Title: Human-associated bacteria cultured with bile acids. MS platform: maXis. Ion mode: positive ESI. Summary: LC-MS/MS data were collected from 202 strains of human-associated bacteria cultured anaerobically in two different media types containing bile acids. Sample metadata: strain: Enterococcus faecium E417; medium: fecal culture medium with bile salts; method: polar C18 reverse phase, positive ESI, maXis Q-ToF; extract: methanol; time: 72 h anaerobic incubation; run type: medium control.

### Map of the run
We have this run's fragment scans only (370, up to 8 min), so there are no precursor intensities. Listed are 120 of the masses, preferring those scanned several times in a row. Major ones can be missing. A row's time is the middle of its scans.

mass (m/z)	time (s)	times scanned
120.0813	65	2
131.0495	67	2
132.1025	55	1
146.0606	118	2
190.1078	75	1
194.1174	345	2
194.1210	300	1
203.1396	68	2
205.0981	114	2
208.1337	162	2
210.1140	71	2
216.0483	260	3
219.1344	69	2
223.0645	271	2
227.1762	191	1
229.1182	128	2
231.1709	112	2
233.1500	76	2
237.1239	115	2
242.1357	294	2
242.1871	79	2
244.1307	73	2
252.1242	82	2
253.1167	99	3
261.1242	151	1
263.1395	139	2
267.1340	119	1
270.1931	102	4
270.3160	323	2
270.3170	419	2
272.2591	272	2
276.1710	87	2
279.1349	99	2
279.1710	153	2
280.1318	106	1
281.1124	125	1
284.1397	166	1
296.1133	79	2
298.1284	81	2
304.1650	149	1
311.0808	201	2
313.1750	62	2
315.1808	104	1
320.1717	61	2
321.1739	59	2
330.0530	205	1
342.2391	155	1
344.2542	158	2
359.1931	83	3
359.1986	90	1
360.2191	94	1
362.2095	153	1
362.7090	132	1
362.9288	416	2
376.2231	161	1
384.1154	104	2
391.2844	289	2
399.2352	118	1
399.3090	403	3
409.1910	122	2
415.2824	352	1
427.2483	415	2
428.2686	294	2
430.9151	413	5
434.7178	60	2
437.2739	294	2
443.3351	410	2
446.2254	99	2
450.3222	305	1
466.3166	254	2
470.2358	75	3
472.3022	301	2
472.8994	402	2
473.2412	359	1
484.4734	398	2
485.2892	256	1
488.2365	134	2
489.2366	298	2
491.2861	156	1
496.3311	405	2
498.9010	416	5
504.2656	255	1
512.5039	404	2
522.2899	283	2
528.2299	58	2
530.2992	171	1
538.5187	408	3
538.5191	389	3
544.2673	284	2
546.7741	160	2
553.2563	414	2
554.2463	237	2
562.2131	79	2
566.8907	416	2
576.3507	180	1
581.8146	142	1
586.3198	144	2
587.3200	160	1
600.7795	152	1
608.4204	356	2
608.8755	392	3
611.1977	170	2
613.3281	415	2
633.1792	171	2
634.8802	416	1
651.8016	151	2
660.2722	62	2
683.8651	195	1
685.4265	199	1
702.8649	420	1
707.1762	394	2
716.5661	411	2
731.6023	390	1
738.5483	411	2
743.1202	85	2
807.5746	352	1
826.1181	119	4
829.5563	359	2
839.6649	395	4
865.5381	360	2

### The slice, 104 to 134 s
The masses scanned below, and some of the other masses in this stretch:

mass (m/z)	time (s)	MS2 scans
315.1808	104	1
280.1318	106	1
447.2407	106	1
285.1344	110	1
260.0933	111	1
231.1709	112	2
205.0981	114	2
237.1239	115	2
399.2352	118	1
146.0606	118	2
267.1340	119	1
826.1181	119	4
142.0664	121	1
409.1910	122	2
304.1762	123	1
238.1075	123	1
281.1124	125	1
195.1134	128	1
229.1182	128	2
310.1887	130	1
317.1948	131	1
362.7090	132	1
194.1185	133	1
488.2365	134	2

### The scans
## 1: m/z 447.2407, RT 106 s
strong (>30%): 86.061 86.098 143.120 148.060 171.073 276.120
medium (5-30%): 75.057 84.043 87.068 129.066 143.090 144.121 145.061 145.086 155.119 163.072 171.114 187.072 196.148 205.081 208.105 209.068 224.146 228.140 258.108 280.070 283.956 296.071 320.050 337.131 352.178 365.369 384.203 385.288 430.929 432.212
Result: Fragments with one fitting formula: 145.086 C7H13O3+, 145.061 C5H9N2O3+, 129.066 C5H9N2O2+, 86.061 C4H8NO+.

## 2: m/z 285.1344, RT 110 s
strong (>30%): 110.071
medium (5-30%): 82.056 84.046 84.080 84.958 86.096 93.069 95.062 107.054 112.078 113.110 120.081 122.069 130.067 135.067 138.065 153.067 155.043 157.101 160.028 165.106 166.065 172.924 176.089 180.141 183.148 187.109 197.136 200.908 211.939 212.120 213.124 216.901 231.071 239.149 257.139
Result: C15H17N4O2+; most likely C15H16N4O2 as [M+H]+. No structure assigned.
Assigned peaks:
- 257.139 C14H17N4O+ (CO lost)
- 166.065 C12H8N+
- 157.101 C12H13+
- 135.067 C6H7N4+
- 120.081 C8H10N+
- 110.071 C5H8N3+
- 86.096 C5H12N+
- 84.080 C5H10N+
Possible structures (probability):
- 21% CYCLO(-HIS-PHE), O=C1NC(Cc2cnc[nH]2)C(=O)NC1Cc1ccccc1 as [M+H]+
- 4% Histidinyl-Phenylalanine, NC(Cc1cnc[nH]1)C(=O)NC(Cc1ccccc1)C(=O)O as [M+H-H2O]+
- 75% other

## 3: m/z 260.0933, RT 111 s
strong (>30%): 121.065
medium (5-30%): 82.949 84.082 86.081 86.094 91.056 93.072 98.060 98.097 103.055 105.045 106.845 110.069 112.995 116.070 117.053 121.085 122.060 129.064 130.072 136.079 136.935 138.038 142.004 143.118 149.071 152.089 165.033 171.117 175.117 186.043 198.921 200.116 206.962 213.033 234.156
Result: Tentative composition C14H14NO4+. A better scan would help confirm this. Some main peaks are unassigned, so the spectrum may be mixed.

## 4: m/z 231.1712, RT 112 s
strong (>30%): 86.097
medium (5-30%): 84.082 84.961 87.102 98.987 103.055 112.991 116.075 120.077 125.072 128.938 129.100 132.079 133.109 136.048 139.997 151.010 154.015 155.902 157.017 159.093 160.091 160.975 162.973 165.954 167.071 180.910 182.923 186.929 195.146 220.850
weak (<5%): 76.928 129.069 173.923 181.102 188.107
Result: C11H23N2O3+; most likely C11H22N2O3 as [M+H]+. No structure assigned. A better scan would help confirm this.
Assigned peaks:
- 125.072 C6H9N2O+
- 103.055 C8H7+
- 86.097 C5H12N+
- 84.082 C5H10N+

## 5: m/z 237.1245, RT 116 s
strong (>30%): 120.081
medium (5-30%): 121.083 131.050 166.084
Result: C12H17N2O3+; most likely C12H16N2O3 as [M+H]+. No structure assigned. Class: Carboxylic acids and derivatives. A better scan would help confirm this.
Assigned peaks:
- 131.050 C9H7O+
- 120.081 C8H10N+
Possible structures for C12H16N2O3 [M+H]+ (probability):
- 15% Ala-phe, CC(N)C(=O)NC(Cc1ccccc1)C(=O)O
- 85% other

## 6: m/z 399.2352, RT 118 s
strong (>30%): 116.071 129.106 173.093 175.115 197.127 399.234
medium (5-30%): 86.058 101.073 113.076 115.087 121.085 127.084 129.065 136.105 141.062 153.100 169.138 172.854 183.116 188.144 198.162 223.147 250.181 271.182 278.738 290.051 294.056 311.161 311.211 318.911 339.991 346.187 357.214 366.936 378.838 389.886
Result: Tentatively Pyroglutamylisoleucylarginine, CCC(C)C(NC(=O)C1CCC(=O)N1)C(=O)NC(CCCN=C(N)N)C(=O)O or a related isomer (C17H30N6O5, [M+H]+). A better scan would help confirm this.
Assigned peaks:
- 399.234 C17H31N6O5+ precursor
- 357.214 C16H29N4O5+ (CH2N2 lost)
- 346.187 C17H24N5O3+ (2 H2O + NH3 lost)
- 188.144 C13H18N+
- 173.093 C7H13N2O3+
- 129.065 C5H9N2O2+
- 116.071 C5H10NO2+
- 115.087 C5H11N2O+
Possible structures for C17H30N6O5 [M+H]+ (probability):
- 11% Pyroglutamylisoleucylarginine, CCC(C)C(NC(=O)C1CCC(=O)N1)C(=O)NC(CCCN=C(N)N)C(=O)O
- 6% CC(C)CC(NC(=O)C1CCC(=O)N1)C(=O)NC(CCCN=C(N)N)C(=O)O
- 83% other

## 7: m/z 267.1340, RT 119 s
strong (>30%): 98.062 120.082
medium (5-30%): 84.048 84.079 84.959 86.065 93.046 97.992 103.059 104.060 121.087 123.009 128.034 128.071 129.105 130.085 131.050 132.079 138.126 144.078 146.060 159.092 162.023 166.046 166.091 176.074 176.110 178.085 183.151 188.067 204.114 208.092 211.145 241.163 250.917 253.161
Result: C13H19N2O4+; most likely C13H18N2O4 as [M+H]+. No structure assigned.

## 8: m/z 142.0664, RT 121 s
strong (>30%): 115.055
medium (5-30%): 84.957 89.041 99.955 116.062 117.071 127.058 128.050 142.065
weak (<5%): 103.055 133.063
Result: Neutral losses: HCN to 115.055. Fragments with one fitting formula: 128.050 C9H6N+, 115.055 C9H7+.

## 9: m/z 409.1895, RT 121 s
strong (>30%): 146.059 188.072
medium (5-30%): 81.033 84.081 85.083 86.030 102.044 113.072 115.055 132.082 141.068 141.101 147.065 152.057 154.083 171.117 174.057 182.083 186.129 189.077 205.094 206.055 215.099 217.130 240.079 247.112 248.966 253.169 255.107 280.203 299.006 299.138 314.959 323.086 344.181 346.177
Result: C22H25N4O4+; most likely C22H24N4O4 as [M+H]+. No structure assigned. A better scan would help confirm this.
Assigned peaks:
- 299.138 C17H19N2O3+
- 255.107 C10H15N4O4+
- 253.169 C17H21N2+
- 247.112 C18H15O+
- 217.130 C8H17N4O3+
- 206.055 C9H8N3O3+
- 205.094 C6H13N4O4+
- 188.072 C11H10NO2+
- 186.129 C13H16N+
- 171.117 C13H15+
- 146.059 C9H8NO+
- 115.055 C9H7+
- 84.081 C5H10N+
- 81.033 C5H5O+

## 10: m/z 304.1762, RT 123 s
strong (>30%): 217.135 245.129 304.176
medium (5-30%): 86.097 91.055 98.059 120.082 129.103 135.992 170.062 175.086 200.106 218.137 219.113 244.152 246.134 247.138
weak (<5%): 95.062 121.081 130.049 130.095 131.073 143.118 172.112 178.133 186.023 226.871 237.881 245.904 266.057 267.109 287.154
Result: Likely N=C(N)NCCCC1NC(=O)C(Cc2ccccc2)NC1=O or a close isomer (C15H21N5O2, [M+H]+).
Assigned peaks:
- 304.176 C15H22N5O2+ precursor
- 245.129 C14H17N2O2+ (CH5N3 lost)
- 219.113 C12H15N2O2+ (C3H7N3 lost)
- 217.135 C13H17N2O+ (C2H5N3O lost)
- 200.106 C13H14NO+
- 178.133 C10H16N3+
- 175.086 C10H11N2O+
- 172.112 C12H14N+
- 143.118 C7H15N2O+
- 129.103 C6H13N2O+
- 86.097 C5H12N+

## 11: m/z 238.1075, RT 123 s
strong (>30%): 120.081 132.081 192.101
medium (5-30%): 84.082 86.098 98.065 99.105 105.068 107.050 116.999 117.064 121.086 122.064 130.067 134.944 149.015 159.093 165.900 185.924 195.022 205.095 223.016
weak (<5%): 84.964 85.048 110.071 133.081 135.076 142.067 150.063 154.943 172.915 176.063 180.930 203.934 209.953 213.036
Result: C12H16NO4+; most likely C12H15NO4 as [M+H]+. No structure assigned.
Assigned peaks:
- 192.101 C11H14NO2+ (CH2O2 lost)
- 132.081 C9H10N+
- 120.081 C8H10N+
- 107.050 C7H7O+
- 84.082 C5H10N+
Possible structures for C12H15NO4 [M+H]+ (probability):
- 15% 2-[(2-methoxyacetyl)amino]-3-phenylpropanoic acid, COCC(=O)NC(Cc1ccccc1)C(=O)O
- 85% other

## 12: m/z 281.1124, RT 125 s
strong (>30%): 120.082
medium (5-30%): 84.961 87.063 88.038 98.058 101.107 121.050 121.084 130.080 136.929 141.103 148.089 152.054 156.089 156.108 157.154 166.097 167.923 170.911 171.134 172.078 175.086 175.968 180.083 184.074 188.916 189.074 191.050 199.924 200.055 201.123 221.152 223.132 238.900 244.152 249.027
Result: Tentatively Asp-Phe, NC(CC(=O)O)C(=O)NC(Cc1ccccc1)C(=O)O or a related isomer (C13H16N2O5, [M+H]+).
Assigned peaks:
- 200.055 C8H10NO5+ (C5H7N lost)
- 175.086 C10H11N2O+
- 141.103 C7H13N2O+
- 121.050 C4H9O4+
- 120.082 C8H10N+
- 101.107 C5H13N2+

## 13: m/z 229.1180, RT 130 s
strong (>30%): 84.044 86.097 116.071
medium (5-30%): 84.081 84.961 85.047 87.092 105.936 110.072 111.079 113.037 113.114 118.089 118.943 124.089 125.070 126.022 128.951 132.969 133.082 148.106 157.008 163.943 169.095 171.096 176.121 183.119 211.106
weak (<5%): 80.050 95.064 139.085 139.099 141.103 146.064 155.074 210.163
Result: C10H17N2O4+; most likely C10H16N2O4 as [M+H]+. No structure assigned.
Assigned peaks:
- 125.070 C6H9N2O+
- 116.071 C5H10NO2+
- 87.092 C4H11N2+
- 86.097 C5H12N+
- 84.081 C5H10N+
- 84.044 C4H6NO+
- 80.050 C5H6N+

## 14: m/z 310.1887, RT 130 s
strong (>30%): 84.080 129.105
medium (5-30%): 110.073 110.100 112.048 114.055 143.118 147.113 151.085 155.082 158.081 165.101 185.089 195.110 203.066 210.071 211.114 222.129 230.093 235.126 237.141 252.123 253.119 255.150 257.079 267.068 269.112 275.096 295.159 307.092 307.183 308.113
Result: Fragments with one fitting formula: 143.118 C7H15N2O+, 84.080 C5H10N+. Commonly read as 84.080 (lysine or pipecolate immonium), though other structures fit.

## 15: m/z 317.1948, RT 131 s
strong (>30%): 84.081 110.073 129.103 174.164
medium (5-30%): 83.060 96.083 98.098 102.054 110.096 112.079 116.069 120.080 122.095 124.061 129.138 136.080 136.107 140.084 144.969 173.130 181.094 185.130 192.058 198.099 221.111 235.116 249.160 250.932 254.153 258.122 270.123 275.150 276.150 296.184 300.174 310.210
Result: Neutral losses: C3H9N to 258.122. Fragments with one fitting formula: 129.138 C7H17N2+, 129.103 C6H13N2O+, 120.080 C8H10N+, 110.096 C7H12N+, 84.081 C5H10N+, 83.060 C4H7N2+. Commonly read as 120.080 (phenylalanine immonium), 84.081 (lysine or pipecolate immonium), though other structures fit.

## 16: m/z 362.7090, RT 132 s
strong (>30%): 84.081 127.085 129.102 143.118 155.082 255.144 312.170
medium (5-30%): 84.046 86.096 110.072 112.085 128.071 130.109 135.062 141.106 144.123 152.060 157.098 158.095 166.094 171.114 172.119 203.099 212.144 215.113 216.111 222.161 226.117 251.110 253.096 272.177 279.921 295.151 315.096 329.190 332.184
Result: Fragments with one fitting formula: 143.118 C7H15N2O+, 128.071 C6H10NO2+, 86.096 C5H12N+, 84.081 C5H10N+. Commonly read as 86.096 (leucine or isoleucine immonium), 84.081 (lysine or pipecolate immonium), though other structures fit.

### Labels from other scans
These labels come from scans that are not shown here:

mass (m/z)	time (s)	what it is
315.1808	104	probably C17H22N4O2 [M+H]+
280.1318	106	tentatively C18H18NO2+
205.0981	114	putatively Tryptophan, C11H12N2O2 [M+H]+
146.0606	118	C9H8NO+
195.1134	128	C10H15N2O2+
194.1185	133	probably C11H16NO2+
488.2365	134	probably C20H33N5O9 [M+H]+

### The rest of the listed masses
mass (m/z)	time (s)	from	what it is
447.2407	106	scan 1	no label
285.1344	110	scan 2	probably C15H16N4O2 [M+H]+
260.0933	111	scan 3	tentatively C14H14NO4+ (the spectrum may be mixed)
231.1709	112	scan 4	probably C11H22N2O3 [M+H]+
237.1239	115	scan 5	probably C12H16N2O3 [M+H]+
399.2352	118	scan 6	tentatively Pyroglutamylisoleucylarginine or an isomer, C17H30N6O5 [M+H]+
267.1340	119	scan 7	probably C13H18N2O4 [M+H]+
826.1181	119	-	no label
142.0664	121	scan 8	no label
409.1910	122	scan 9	probably C22H24N4O4 [M+H]+
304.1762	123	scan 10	likely N=C(N)NCCCC1NC(=O)C(Cc2ccccc2)NC1=O or an isomer, C15H21N5O2 [M+H]+
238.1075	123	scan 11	probably C12H15NO4 [M+H]+
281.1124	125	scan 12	tentatively Asp-Phe or an isomer, C13H16N2O5 [M+H]+
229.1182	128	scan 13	probably C10H16N2O4 [M+H]+
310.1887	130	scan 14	no label
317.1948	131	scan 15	no label
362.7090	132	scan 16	no label